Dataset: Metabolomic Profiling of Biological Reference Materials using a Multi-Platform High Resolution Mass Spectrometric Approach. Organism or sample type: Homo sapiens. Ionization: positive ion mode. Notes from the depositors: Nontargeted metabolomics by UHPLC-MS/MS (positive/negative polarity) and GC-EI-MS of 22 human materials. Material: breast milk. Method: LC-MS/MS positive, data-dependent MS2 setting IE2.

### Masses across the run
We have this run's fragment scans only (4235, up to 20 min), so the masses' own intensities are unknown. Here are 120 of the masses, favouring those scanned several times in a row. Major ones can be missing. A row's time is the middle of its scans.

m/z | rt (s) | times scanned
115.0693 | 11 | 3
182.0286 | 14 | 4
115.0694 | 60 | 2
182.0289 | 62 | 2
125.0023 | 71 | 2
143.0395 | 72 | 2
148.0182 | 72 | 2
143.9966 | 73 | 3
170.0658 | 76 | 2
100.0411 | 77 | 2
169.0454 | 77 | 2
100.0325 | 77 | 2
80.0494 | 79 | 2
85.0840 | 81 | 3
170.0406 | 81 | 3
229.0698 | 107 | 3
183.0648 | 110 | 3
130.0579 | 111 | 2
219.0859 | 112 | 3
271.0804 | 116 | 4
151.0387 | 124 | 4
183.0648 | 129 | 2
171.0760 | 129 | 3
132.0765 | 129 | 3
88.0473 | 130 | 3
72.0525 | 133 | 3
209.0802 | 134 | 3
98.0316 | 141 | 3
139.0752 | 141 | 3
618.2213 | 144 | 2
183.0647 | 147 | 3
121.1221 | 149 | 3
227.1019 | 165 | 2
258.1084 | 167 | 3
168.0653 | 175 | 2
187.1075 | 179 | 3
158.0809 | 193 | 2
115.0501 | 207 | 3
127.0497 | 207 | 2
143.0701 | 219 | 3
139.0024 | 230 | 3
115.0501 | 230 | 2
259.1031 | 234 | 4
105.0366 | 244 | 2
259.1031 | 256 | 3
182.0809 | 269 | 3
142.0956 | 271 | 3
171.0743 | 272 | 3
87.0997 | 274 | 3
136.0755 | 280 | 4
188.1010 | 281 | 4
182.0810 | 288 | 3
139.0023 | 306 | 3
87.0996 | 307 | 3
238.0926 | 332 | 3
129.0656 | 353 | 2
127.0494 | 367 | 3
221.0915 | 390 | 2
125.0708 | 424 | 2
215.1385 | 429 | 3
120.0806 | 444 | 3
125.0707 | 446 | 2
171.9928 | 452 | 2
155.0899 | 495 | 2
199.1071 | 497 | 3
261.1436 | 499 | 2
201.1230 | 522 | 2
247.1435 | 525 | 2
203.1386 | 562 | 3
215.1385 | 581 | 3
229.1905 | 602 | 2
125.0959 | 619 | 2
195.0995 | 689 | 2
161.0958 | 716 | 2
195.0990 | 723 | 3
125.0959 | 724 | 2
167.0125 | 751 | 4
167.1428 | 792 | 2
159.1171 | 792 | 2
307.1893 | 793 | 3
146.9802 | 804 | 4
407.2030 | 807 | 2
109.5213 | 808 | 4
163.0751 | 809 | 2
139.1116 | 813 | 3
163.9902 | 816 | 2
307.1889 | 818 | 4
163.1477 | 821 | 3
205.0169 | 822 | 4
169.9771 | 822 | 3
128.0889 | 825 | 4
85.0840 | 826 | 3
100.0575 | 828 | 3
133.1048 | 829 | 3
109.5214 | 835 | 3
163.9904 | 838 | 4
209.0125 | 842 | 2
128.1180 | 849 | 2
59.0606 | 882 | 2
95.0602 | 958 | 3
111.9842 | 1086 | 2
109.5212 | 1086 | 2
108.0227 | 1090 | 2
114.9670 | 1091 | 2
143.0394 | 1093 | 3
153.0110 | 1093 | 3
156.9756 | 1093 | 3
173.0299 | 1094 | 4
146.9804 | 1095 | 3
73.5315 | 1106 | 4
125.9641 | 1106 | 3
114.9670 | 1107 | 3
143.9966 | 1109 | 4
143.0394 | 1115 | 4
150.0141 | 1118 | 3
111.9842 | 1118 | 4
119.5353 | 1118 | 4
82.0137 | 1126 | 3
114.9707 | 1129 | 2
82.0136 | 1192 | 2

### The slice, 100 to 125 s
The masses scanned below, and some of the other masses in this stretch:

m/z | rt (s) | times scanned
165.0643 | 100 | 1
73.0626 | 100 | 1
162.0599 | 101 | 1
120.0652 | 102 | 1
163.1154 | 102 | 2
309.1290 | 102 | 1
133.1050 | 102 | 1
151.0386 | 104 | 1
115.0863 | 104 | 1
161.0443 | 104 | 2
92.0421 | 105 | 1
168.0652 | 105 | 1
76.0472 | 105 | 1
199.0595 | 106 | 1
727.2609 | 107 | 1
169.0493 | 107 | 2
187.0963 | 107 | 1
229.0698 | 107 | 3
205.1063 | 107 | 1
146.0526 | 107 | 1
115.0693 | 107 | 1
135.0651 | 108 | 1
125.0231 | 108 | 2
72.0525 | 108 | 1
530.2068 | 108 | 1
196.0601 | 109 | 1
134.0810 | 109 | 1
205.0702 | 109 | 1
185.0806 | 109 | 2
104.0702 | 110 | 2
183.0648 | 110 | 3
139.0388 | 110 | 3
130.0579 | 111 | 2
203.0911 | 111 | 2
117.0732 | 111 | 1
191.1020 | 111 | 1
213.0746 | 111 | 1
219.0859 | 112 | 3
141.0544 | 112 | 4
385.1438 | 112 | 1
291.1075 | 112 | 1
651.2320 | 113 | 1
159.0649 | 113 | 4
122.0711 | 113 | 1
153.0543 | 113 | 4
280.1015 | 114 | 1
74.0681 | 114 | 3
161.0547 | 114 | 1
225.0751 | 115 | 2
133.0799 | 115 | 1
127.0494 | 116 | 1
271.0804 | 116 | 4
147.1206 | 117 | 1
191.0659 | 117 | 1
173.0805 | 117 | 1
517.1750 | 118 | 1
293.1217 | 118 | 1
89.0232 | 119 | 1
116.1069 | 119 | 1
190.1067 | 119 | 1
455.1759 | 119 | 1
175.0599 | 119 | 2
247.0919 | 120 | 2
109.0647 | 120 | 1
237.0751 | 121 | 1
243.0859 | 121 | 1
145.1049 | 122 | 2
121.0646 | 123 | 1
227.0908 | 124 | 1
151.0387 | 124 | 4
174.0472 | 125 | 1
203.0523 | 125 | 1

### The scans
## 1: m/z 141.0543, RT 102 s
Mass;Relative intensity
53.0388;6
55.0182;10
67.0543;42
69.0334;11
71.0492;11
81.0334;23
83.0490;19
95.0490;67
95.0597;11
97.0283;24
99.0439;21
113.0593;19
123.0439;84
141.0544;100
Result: Composition C7H9O3+; not identified further.
Peak assignments:
141.0544: C7H9O3+ precursor
123.0439: C7H7O2+ loss of H2O
113.0593: C6H9O2+ loss of CO
99.0439: C5H7O2+ loss of C2H2O
97.0283: C5H5O2+ loss of C2H4O
95.0490: C6H7O+ loss of CH2O2
83.0490: C5H7O+ loss of C2H2O2
81.0334: C5H5O+ loss of C2H4O2
71.0492: C4H7O+ loss of C3H2O2
69.0334: C4H5O+ loss of C3H4O2
67.0543: C5H7+ loss of C2H2O3
55.0182: C3H3O+ loss of C4H6O2
53.0388: C4H5+ loss of C3H4O3

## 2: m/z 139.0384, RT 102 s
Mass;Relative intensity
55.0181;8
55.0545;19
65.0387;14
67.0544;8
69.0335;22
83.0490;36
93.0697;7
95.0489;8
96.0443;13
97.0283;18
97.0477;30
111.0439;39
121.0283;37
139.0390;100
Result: Composition C7H7O3+; not identified further.
Peak assignments:
139.0390: C7H7O3+ precursor
121.0283: C7H5O2+ loss of H2O
111.0439: C6H7O2+ loss of CO
97.0283: C5H5O2+ loss of C2H2O
95.0489: C6H7O+ loss of CO2
83.0490: C5H7O+ loss of C2O2
69.0335: C4H5O+ loss of C3H2O2
67.0544: C5H7+ loss of C2O3
65.0387: C5H5+ loss of C2H2O3
55.0545: C4H7+ loss of C3O3
55.0181: C3H3O+ loss of C4H4O2

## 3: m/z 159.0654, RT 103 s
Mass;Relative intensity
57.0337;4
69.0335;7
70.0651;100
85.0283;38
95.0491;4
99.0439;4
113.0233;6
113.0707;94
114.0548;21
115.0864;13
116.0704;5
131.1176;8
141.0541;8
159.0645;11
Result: Fragments with one fitting formula: 141.0541 C7H9O3+, 114.0548 C5H8NO2+, 113.0707 C5H9N2O+, 113.0233 C5H5O3+, 85.0283 C4H5O2+, 69.0335 C4H5O+.

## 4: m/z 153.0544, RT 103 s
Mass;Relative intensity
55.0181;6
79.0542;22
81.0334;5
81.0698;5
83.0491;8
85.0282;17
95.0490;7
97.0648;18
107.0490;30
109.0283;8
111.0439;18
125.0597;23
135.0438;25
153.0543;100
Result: Composition C8H9O3+; not identified further.
Peak assignments:
153.0543: C8H9O3+ precursor
135.0438: C8H7O2+ loss of H2O
125.0597: C7H9O2+ loss of CO
111.0439: C6H7O2+ loss of C2H2O
109.0283: C6H5O2+ loss of C2H4O
107.0490: C7H7O+ loss of CH2O2
97.0648: C6H9O+ loss of C2O2
95.0490: C6H7O+ loss of C2H2O2
85.0282: C4H5O2+ loss of C4H4O
83.0491: C5H7O+ loss of C3H2O2
81.0698: C6H9+ loss of C2O3
81.0334: C5H5O+ loss of C3H4O2
79.0542: C6H7+ loss of C2H2O3
55.0181: C3H3O+ loss of C5H6O2

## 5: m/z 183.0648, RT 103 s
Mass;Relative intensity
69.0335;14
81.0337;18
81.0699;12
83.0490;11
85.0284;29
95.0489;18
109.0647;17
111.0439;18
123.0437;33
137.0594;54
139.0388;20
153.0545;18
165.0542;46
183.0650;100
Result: Composition C9H11O4+; not identified further.
Peak assignments:
183.0650: C9H11O4+ precursor
165.0542: C9H9O3+ loss of H2O
153.0545: C8H9O3+ loss of CH2O
139.0388: C7H7O3+ loss of C2H4O
137.0594: C8H9O2+ loss of CH2O2
123.0437: C7H7O2+ loss of C2H4O2
111.0439: C6H7O2+ loss of C3H4O2
109.0647: C7H9O+ loss of C2H2O3
95.0489: C6H7O+ loss of C3H4O3
85.0284: C4H5O2+ loss of C5H6O2
83.0490: C5H7O+ loss of C4H4O3
81.0699: C6H9+ loss of C3H2O4
81.0337: C5H5O+ loss of C4H6O3
69.0335: C4H5O+ loss of C5H6O3

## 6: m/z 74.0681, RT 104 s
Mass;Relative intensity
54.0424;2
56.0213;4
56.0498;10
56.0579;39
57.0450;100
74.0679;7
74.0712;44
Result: Composition C4H9O+; not identified further. The selected precursor is its M+1 isotope peak.

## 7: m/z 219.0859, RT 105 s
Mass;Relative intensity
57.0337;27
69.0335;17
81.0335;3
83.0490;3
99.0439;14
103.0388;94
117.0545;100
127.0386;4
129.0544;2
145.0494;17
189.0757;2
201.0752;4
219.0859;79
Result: Likely formula C9H14O6 ([M+H]+, ion C9H15O6+).
Peak assignments:
219.0859: C9H15O6+ precursor
145.0494: C6H9O4+ loss of C3H6O2
117.0545: C5H9O3+ loss of C4H6O3
103.0388: C4H7O3+ loss of C5H8O3
99.0439: C5H7O2+ loss of C4H8O4
69.0335: C4H5O+ loss of C5H10O5
57.0337: C3H5O+ loss of C6H10O5

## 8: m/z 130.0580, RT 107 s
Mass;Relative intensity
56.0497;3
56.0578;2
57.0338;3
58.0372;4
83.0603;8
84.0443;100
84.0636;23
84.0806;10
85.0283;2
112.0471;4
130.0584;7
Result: Unknown.

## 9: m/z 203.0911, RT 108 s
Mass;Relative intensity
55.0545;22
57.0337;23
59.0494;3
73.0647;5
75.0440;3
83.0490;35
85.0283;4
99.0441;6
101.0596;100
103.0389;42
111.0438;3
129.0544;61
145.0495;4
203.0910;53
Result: Composition C9H15O5+; not identified further.
Peak assignments:
203.0910: C9H15O5+ precursor
129.0544: C6H9O3+ loss of C3H6O2
103.0389: C4H7O3+ loss of C5H8O2
101.0596: C5H9O2+ loss of C4H6O3
99.0441: C5H7O2+ loss of C4H8O3
83.0490: C5H7O+ loss of C4H8O4
73.0647: C4H9O+ loss of C5H6O4
57.0337: C3H5O+ loss of C6H10O4
55.0545: C4H7+ loss of C5H8O5

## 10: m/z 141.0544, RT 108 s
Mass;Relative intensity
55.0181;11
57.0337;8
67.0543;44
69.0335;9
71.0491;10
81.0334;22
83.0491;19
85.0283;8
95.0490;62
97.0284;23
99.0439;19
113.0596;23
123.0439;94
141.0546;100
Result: Composition C7H9O3+; not identified further.
Peak assignments:
141.0546: C7H9O3+ precursor
123.0439: C7H7O2+ loss of H2O
113.0596: C6H9O2+ loss of CO
99.0439: C5H7O2+ loss of C2H2O
97.0284: C5H5O2+ loss of C2H4O
95.0490: C6H7O+ loss of CH2O2
85.0283: C4H5O2+ loss of C3H4O
83.0491: C5H7O+ loss of C2H2O2
81.0334: C5H5O+ loss of C2H4O2
71.0491: C4H7O+ loss of C3H2O2
69.0335: C4H5O+ loss of C3H4O2
67.0543: C5H7+ loss of C2H2O3
57.0337: C3H5O+ loss of C4H4O2
55.0181: C3H3O+ loss of C4H6O2

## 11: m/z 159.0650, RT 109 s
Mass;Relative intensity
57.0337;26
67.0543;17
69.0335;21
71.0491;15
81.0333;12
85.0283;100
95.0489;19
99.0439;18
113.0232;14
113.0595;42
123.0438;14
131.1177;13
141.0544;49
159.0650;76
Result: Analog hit: Monomethyl glutaric acid | COC(=O)CCCC(=O)O | [M+H-H2O]+ | delta +30.0106 | +CH2O. Ion formula C7H11O4+. Treat the relationship as a lead only.
Peak assignments:
159.0650: C7H11O4+ precursor
141.0544: C7H9O3+ loss of H2O
113.0595: C6H9O2+ loss of CH2O2
99.0439: C5H7O2+ loss of C2H4O2
95.0489: C6H7O+ loss of CH2O2 + H2O
85.0283: C4H5O2+ loss of C3H6O2
81.0333: C5H5O+ loss of C2H6O3
71.0491: C4H7O+ loss of C3H4O3
69.0335: C4H5O+ loss of C3H6O3
67.0543: C5H7+ loss of C2H4O4
57.0337: C3H5O+ loss of C4H6O3

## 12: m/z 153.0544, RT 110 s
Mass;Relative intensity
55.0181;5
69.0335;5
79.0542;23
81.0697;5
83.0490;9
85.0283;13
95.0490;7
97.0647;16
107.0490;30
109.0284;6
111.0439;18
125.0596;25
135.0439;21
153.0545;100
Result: Composition C8H9O3+; not identified further.
Peak assignments:
153.0545: C8H9O3+ precursor
135.0439: C8H7O2+ loss of H2O
125.0596: C7H9O2+ loss of CO
111.0439: C6H7O2+ loss of C2H2O
109.0284: C6H5O2+ loss of C2H4O
107.0490: C7H7O+ loss of CH2O2
97.0647: C6H9O+ loss of C2O2
95.0490: C6H7O+ loss of C2H2O2
85.0283: C4H5O2+ loss of C4H4O
83.0490: C5H7O+ loss of C3H2O2
81.0697: C6H9+ loss of C2O3
79.0542: C6H7+ loss of C2H2O3
69.0335: C4H5O+ loss of C4H4O2
55.0181: C3H3O+ loss of C5H6O2

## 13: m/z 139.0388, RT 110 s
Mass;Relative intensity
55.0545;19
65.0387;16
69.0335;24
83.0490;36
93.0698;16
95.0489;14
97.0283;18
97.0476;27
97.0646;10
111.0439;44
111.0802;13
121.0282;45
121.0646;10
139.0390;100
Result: Composition C7H7O3+; not identified further.
Peak assignments:
139.0390: C7H7O3+ precursor
121.0282: C7H5O2+ loss of H2O
111.0439: C6H7O2+ loss of CO
97.0283: C5H5O2+ loss of C2H2O
95.0489: C6H7O+ loss of CO2
83.0490: C5H7O+ loss of C2O2
69.0335: C4H5O+ loss of C3H2O2
65.0387: C5H5+ loss of C2H2O3
55.0545: C4H7+ loss of C3O3

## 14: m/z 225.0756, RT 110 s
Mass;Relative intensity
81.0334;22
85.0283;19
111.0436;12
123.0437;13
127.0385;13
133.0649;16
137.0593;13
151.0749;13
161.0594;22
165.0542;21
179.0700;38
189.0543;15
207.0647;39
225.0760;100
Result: Composition C11H13O5+; not identified further.
Peak assignments:
225.0760: C11H13O5+ precursor
207.0647: C11H11O4+ loss of H2O
189.0543: C11H9O3+ loss of 2 H2O
179.0700: C10H11O3+ loss of CH2O2
165.0542: C9H9O3+ loss of C2H4O2
161.0594: C10H9O2+ loss of CH2O2 + H2O
151.0749: C9H11O2+ loss of C2H2O3
137.0593: C8H9O2+ loss of C3H4O3
133.0649: C9H9O+ loss of C2H4O4
127.0385: C6H7O3+ loss of C5H6O2
123.0437: C7H7O2+ loss of C4H6O3
111.0436: C6H7O2+ loss of C5H6O3
85.0283: C4H5O2+ loss of C7H8O3
81.0334: C5H5O+ loss of C6H8O4

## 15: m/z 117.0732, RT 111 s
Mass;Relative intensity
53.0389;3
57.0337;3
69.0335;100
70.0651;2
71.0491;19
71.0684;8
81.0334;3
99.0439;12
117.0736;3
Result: No annotation.

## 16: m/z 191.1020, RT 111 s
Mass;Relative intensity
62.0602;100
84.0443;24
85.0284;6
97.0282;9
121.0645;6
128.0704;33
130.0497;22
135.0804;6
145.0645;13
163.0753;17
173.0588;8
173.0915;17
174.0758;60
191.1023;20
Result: Tentatively n5-(2-hydroxyethyl)-l-glutamine, NC(CCC(=O)NCCO)C(=O)O (C7H14N2O4, [M+H]+). Class: Carboxylic acids and derivatives.
Peak assignments:
191.1023: C7H15N2O4+ precursor
174.0758: C7H12NO4+ loss of NH3
173.0915: C7H13N2O3+ loss of H2O
130.0497: C5H8NO3+ loss of C2H7NO
128.0704: C6H10NO2+ loss of CH5NO2
97.0282: C5H5O2+
85.0284: C4H5O2+ loss of C3H10N2O2
84.0443: C4H6NO+ loss of C3H9NO3
62.0602: C2H8NO+ loss of C5H7NO3
Possible structures for C7H14N2O4 [M+H]+ (probability):
0.61 n5-(2-hydroxyethyl)-l-glutamine, NC(CCC(=O)NCCO)C(=O)O
0.12 2-amino-5-(2-aminoethoxy)-5-oxopentanoic acid, NCCOC(=O)CCC(N)C(=O)O
0.27 none of these

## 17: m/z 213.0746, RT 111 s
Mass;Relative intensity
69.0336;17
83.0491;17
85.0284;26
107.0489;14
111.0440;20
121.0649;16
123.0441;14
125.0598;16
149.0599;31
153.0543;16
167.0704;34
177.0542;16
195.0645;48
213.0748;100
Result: Losses from the precursor: H2O to 195.0645, 2 H2O to 177.0542, CH2O2 to 167.0704, C2H4O2 to 153.0543. Fragments with one fitting formula: 167.0704 C9H11O3+, 153.0543 C8H9O3+, 125.0598 C7H9O2+, 123.0441 C7H7O2+, 121.0649 C8H9O+, 111.0440 C6H7O2+, 107.0489 C7H7O+, 85.0284 C4H5O2+, 83.0491 C5H7O+, 69.0336 C4H5O+.

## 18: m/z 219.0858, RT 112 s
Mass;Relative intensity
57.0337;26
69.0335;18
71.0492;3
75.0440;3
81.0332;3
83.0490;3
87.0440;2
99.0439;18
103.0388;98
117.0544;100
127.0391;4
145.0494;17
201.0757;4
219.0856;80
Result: Likely formula C9H14O6 ([M+H]+, ion C9H15O6+).
Peak assignments:
219.0856: C9H15O6+ precursor
145.0494: C6H9O4+ loss of C3H6O2
127.0391: C6H7O3+ loss of C3H8O3
117.0544: C5H9O3+ loss of C4H6O3
103.0388: C4H7O3+ loss of C5H8O3
99.0439: C5H7O2+ loss of C4H8O4
69.0335: C4H5O+ loss of C5H10O5
57.0337: C3H5O+ loss of C6H10O5

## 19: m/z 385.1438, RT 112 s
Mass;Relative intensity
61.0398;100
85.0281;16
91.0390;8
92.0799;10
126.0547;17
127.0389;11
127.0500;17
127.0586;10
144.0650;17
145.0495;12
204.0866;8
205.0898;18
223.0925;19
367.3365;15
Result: Likely formula C13H24N2O11 ([M+H]+, ion C13H25N2O11+). Class: Organooxygen compounds.
Peak assignments:
223.0925: C7H15N2O6+ loss of C6H10O5
204.0866: C8H14NO5+ loss of C5H11NO6
145.0495: C6H9O4+
144.0650: C6H10NO3+
127.0500: C5H7N2O2+
127.0389: C6H7O3+
126.0547: C6H8NO2+
91.0390: C3H7O3+
85.0281: C4H5O2+
Possible structures for C13H24N2O11 [M+H]+ (probability):
0.14 NC(=O)NC1OC(CO)C(OC2OC(CO)C(O)C(O)C2O)C(O)C1O
0.86 none of these

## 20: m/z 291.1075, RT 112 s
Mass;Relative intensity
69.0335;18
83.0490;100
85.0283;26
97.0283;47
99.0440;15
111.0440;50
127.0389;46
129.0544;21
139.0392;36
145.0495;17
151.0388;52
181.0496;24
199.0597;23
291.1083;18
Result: Composition C12H19O8+; not identified further.
Peak assignments:
291.1083: C12H19O8+ precursor
199.0597: C9H11O5+ loss of C3H8O3
181.0496: C9H9O4+
151.0388: C8H7O3+
145.0495: C6H9O4+ loss of C6H10O4
139.0392: C7H7O3+ loss of C5H12O5
129.0544: C6H9O3+ loss of C6H10O5
127.0389: C6H7O3+ loss of C6H12O5
111.0440: C6H7O2+ loss of C6H12O6
99.0440: C5H7O2+ loss of C7H12O6
97.0283: C5H5O2+ loss of C7H14O6
85.0283: C4H5O2+
83.0490: C5H7O+
69.0335: C4H5O+

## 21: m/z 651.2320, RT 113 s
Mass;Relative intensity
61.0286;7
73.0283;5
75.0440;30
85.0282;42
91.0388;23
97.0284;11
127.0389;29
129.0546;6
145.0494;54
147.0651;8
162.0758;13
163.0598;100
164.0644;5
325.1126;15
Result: Best ion formula, uncertain: C24H43O20+.
Peak assignments:
325.1126: C12H21O10+
163.0598: C6H11O5+
147.0651: C6H11O4+
145.0494: C6H9O4+
129.0546: C6H9O3+
127.0389: C6H7O3+
97.0284: C5H5O2+
91.0388: C3H7O3+
85.0282: C4H5O2+
75.0440: C3H7O2+
73.0283: C3H5O2+
61.0286: C2H5O2+

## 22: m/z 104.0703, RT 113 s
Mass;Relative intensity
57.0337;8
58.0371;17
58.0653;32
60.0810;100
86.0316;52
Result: Likely formula C4H9NO2 ([M+H]+, ion C4H10NO2+).
Peak assignments:
60.0810: C3H10N+ loss of CO2
58.0653: C3H8N+ loss of CH2O2
57.0337: C3H5O+ loss of CH5NO

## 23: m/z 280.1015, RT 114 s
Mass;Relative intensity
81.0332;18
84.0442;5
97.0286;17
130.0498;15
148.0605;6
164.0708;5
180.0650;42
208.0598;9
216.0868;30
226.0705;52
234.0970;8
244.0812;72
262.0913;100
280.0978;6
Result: Likely formula C10H17NO8 ([M+H]+, ion C10H18NO8+). Class: Carboxylic acids and derivatives.
Peak assignments:
262.0913: C10H16NO7+ loss of H2O
244.0812: C10H14NO6+ loss of 2 H2O
234.0970: C9H16NO6+ loss of CH2O2
226.0705: C10H12NO5+ loss of 3 H2O
216.0868: C9H14NO5+ loss of CH2O2 + H2O
208.0598: C10H10NO4+
180.0650: C9H10NO3+
164.0708: C9H10NO2+
148.0605: C5H10NO4+ loss of C5H8O4
130.0498: C5H8NO3+ loss of C5H10O5
97.0286: C5H5O2+ loss of C5H13NO6
84.0442: C4H6NO+ loss of C6H12O7
81.0332: C5H5O+ loss of C5H13NO7
Possible structures for C10H17NO8 [M+H]+ (probability):
0.07 O=C(O)CCC(NCC1(O)OCC(O)C1O)C(=O)O (in silico)
0.04 O=C(O)CCC(NCC(=O)C(O)C(O)CO)C(=O)O (in silico)
0.04 NC(CCC(=O)O)C(=O)OCC1OC(O)C(O)C1O
0.85 none of these

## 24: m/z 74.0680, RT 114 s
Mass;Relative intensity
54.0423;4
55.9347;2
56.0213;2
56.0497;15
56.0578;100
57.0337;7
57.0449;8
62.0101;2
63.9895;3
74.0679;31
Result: Composition C4H9O+; not identified further. The selected precursor is its M+1 isotope peak.

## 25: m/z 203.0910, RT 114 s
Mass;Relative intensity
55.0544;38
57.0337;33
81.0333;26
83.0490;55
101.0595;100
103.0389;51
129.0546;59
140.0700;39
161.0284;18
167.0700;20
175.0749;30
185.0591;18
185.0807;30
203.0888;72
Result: Composition C9H15O5+; not identified further.
Peak assignments:
203.0888: C9H15O5+ precursor
185.0807: C9H13O4+ loss of H2O
167.0700: C9H11O3+ loss of 2 H2O
129.0546: C6H9O3+ loss of C3H6O2
103.0389: C4H7O3+ loss of C5H8O2
101.0595: C5H9O2+ loss of C4H6O3
83.0490: C5H7O+ loss of C4H8O4
81.0333: C5H5O+ loss of C4H10O4
57.0337: C3H5O+ loss of C6H10O4
55.0544: C4H7+ loss of C5H8O5

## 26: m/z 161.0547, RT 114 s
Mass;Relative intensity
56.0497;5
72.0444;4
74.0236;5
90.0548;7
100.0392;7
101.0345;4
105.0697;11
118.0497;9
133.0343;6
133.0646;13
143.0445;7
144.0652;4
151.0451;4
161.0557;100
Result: Best ion formula, uncertain: C5H9N2O4+. This scan alone may not settle the call.
Peak assignments:
161.0557: C5H9N2O4+ precursor
143.0445: C5H7N2O3+ loss of H2O
118.0497: C4H8NO3+ loss of HNCO
101.0345: C3H5N2O2+ loss of C2H4O2
100.0392: C4H6NO2+ loss of CH3NO2
90.0548: C3H8NO2+ loss of C2HNO2
74.0236: C2H4NO2+ loss of C3H5NO2
72.0444: C3H6NO+ loss of C2H3NO3
56.0497: C3H6N+ loss of C2H3NO4
Possible structures for C5H8N2O4 [M+H]+ (probability):
0.20 4-amino-2-formamido-4-oxobutanoic acid, NC(=O)CC(NC=O)C(=O)O
0.80 none of these

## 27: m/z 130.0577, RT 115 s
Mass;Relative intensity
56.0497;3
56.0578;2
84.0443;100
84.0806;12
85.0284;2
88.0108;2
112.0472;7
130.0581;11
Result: Fragments with one fitting formula: 84.0806 C5H10N+.

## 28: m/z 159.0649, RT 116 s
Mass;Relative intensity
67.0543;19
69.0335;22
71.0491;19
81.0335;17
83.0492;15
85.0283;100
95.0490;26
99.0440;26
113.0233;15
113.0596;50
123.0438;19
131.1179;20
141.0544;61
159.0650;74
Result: Composition C7H11O4+; not identified further.
Peak assignments:
159.0650: C7H11O4+ precursor
141.0544: C7H9O3+ loss of H2O
123.0438: C7H7O2+ loss of 2 H2O
113.0596: C6H9O2+ loss of CH2O2
113.0233: C5H5O3+ loss of C2H6O
99.0440: C5H7O2+ loss of C2H4O2
95.0490: C6H7O+ loss of CH2O2 + H2O
85.0283: C4H5O2+ loss of C3H6O2
83.0492: C5H7O+ loss of C2H4O3
81.0335: C5H5O+ loss of C2H6O3
71.0491: C4H7O+ loss of C3H4O3
69.0335: C4H5O+ loss of C3H6O3
67.0543: C5H7+ loss of C2H4O4

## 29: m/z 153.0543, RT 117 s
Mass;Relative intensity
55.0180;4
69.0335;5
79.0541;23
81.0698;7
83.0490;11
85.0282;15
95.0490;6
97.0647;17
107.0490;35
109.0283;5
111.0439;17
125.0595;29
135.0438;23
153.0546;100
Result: Composition C8H9O3+; not identified further.
Peak assignments:
153.0546: C8H9O3+ precursor
135.0438: C8H7O2+ loss of H2O
125.0595: C7H9O2+ loss of CO
111.0439: C6H7O2+ loss of C2H2O
109.0283: C6H5O2+ loss of C2H4O
107.0490: C7H7O+ loss of CH2O2
97.0647: C6H9O+ loss of C2O2
95.0490: C6H7O+ loss of C2H2O2
85.0282: C4H5O2+ loss of C4H4O
83.0490: C5H7O+ loss of C3H2O2
81.0698: C6H9+ loss of C2O3
79.0541: C6H7+ loss of C2H2O3
69.0335: C4H5O+ loss of C4H4O2
55.0180: C3H3O+ loss of C5H6O2

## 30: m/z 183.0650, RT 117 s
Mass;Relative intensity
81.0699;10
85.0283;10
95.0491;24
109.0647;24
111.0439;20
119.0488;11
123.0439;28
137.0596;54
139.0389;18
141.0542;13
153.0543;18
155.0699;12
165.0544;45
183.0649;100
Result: Composition C9H11O4+; not identified further.
Peak assignments:
183.0649: C9H11O4+ precursor
165.0544: C9H9O3+ loss of H2O
155.0699: C8H11O3+ loss of CO
153.0543: C8H9O3+ loss of CH2O
141.0542: C7H9O3+ loss of C2H2O
139.0389: C7H7O3+ loss of C2H4O
137.0596: C8H9O2+ loss of CH2O2
123.0439: C7H7O2+ loss of C2H4O2
119.0488: C8H7O+ loss of CH2O2 + H2O
111.0439: C6H7O2+ loss of C3H4O2
109.0647: C7H9O+ loss of C2H2O3
95.0491: C6H7O+ loss of C3H4O3
85.0283: C4H5O2+ loss of C5H6O2
81.0699: C6H9+ loss of C3H2O4

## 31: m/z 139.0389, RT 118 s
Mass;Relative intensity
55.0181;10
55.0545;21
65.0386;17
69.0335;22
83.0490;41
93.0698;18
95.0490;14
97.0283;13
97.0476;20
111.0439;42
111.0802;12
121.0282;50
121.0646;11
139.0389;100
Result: Composition C7H7O3+; not identified further.
Peak assignments:
139.0389: C7H7O3+ precursor
121.0282: C7H5O2+ loss of H2O
111.0439: C6H7O2+ loss of CO
97.0283: C5H5O2+ loss of C2H2O
95.0490: C6H7O+ loss of CO2
83.0490: C5H7O+ loss of C2O2
69.0335: C4H5O+ loss of C3H2O2
65.0386: C5H5+ loss of C2H2O3
55.0545: C4H7+ loss of C3O3
55.0181: C3H3O+ loss of C4H4O2

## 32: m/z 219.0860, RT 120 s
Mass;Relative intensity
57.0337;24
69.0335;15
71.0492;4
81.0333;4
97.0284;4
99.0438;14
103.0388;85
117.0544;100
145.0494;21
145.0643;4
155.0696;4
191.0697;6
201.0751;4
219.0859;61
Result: Likely formula C9H14O6 ([M+H]+, ion C9H15O6+).
Peak assignments:
219.0859: C9H15O6+ precursor
201.0751: C9H13O5+ loss of H2O
145.0494: C6H9O4+ loss of C3H6O2
117.0544: C5H9O3+ loss of C4H6O3
103.0388: C4H7O3+ loss of C5H8O3
99.0438: C5H7O2+ loss of C4H8O4
97.0284: C5H5O2+ loss of C4H10O4
81.0333: C5H5O+ loss of C4H10O5
69.0335: C4H5O+ loss of C5H10O5
57.0337: C3H5O+ loss of C6H10O5

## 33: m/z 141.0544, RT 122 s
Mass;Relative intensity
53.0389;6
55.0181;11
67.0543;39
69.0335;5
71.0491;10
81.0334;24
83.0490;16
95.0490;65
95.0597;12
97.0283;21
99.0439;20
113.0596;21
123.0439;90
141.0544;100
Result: Composition C7H9O3+; not identified further.
Peak assignments:
141.0544: C7H9O3+ precursor
123.0439: C7H7O2+ loss of H2O
113.0596: C6H9O2+ loss of CO
99.0439: C5H7O2+ loss of C2H2O
97.0283: C5H5O2+ loss of C2H4O
95.0490: C6H7O+ loss of CH2O2
83.0490: C5H7O+ loss of C2H2O2
81.0334: C5H5O+ loss of C2H4O2
71.0491: C4H7O+ loss of C3H2O2
69.0335: C4H5O+ loss of C3H4O2
67.0543: C5H7+ loss of C2H2O3
55.0181: C3H3O+ loss of C4H6O2
53.0389: C4H5+ loss of C3H4O3

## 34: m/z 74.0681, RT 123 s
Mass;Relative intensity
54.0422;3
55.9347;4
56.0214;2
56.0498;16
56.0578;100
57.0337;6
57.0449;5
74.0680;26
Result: Composition C4H9O+; not identified further. The selected precursor is its M+1 isotope peak.

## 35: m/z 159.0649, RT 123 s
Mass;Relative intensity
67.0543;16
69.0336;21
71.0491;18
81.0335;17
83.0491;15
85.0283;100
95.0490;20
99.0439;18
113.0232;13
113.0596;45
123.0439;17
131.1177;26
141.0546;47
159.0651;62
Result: Composition C7H11O4+; not identified further.
Peak assignments:
159.0651: C7H11O4+ precursor
141.0546: C7H9O3+ loss of H2O
123.0439: C7H7O2+ loss of 2 H2O
113.0596: C6H9O2+ loss of CH2O2
113.0232: C5H5O3+ loss of C2H6O
99.0439: C5H7O2+ loss of C2H4O2
95.0490: C6H7O+ loss of CH2O2 + H2O
85.0283: C4H5O2+ loss of C3H6O2
83.0491: C5H7O+ loss of C2H4O3
81.0335: C5H5O+ loss of C2H6O3
71.0491: C4H7O+ loss of C3H4O3
69.0336: C4H5O+ loss of C3H6O3
67.0543: C5H7+ loss of C2H4O4

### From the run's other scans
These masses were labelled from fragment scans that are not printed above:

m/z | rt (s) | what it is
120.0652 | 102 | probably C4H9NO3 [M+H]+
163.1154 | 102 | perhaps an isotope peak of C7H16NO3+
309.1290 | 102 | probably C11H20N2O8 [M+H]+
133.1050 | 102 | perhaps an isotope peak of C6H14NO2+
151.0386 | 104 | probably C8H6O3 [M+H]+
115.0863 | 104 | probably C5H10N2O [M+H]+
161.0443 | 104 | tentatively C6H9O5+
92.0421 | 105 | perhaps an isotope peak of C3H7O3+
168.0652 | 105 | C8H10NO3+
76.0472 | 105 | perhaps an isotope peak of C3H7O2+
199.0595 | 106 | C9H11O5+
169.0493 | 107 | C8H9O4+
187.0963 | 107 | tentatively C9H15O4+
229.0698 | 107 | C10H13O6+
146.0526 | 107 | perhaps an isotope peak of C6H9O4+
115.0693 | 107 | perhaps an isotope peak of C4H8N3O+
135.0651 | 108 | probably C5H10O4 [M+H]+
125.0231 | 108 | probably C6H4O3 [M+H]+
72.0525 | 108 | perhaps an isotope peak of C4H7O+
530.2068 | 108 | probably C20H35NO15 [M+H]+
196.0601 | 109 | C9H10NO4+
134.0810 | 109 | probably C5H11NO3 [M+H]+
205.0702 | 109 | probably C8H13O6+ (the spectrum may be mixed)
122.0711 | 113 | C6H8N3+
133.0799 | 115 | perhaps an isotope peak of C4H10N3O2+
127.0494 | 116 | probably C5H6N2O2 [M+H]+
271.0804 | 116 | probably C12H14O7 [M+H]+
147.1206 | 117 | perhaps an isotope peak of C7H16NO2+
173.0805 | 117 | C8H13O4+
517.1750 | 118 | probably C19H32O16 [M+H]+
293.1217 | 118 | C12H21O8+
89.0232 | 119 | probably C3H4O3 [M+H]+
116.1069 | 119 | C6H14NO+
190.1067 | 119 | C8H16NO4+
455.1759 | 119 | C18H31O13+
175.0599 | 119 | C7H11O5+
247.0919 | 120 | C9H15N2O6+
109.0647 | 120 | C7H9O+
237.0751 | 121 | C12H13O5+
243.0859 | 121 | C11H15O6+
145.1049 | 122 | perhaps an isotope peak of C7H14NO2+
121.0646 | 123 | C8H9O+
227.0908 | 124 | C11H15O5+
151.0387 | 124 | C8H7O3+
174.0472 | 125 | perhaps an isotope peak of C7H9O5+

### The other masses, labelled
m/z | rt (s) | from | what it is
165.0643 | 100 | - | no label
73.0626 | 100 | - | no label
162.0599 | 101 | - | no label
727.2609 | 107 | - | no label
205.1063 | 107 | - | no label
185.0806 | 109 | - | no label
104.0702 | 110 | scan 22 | probably C4H9NO2 [M+H]+
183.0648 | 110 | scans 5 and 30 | C9H11O4+
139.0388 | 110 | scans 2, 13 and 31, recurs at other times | C7H7O3+ (perhaps background, or a peak's tail)
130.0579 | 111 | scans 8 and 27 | no label
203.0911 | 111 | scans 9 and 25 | C9H15O5+
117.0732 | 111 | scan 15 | no label
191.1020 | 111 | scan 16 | tentatively n5-(2-hydroxyethyl)-l-glutamine, C7H14N2O4 [M+H]+
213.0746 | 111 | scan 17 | no label
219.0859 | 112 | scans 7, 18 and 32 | probably C9H14O6 [M+H]+
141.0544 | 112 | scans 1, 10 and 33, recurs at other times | C7H9O3+ (perhaps background, or a peak's tail)
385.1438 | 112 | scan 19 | probably C13H24N2O11 [M+H]+
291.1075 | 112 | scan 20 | C12H19O8+
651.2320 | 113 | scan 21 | tentatively C24H43O20+
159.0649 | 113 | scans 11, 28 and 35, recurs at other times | C7H11O4+ (perhaps background, or a peak's tail)
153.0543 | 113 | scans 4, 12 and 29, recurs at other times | C8H9O3+ (perhaps background, or a peak's tail)
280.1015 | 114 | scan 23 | probably C10H17NO8 [M+H]+
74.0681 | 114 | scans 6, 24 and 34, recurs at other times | perhaps an isotope peak of C4H9O+ (perhaps background, or a peak's tail)
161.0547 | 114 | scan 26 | tentatively C5H9N2O4+
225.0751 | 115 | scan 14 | C11H13O5+
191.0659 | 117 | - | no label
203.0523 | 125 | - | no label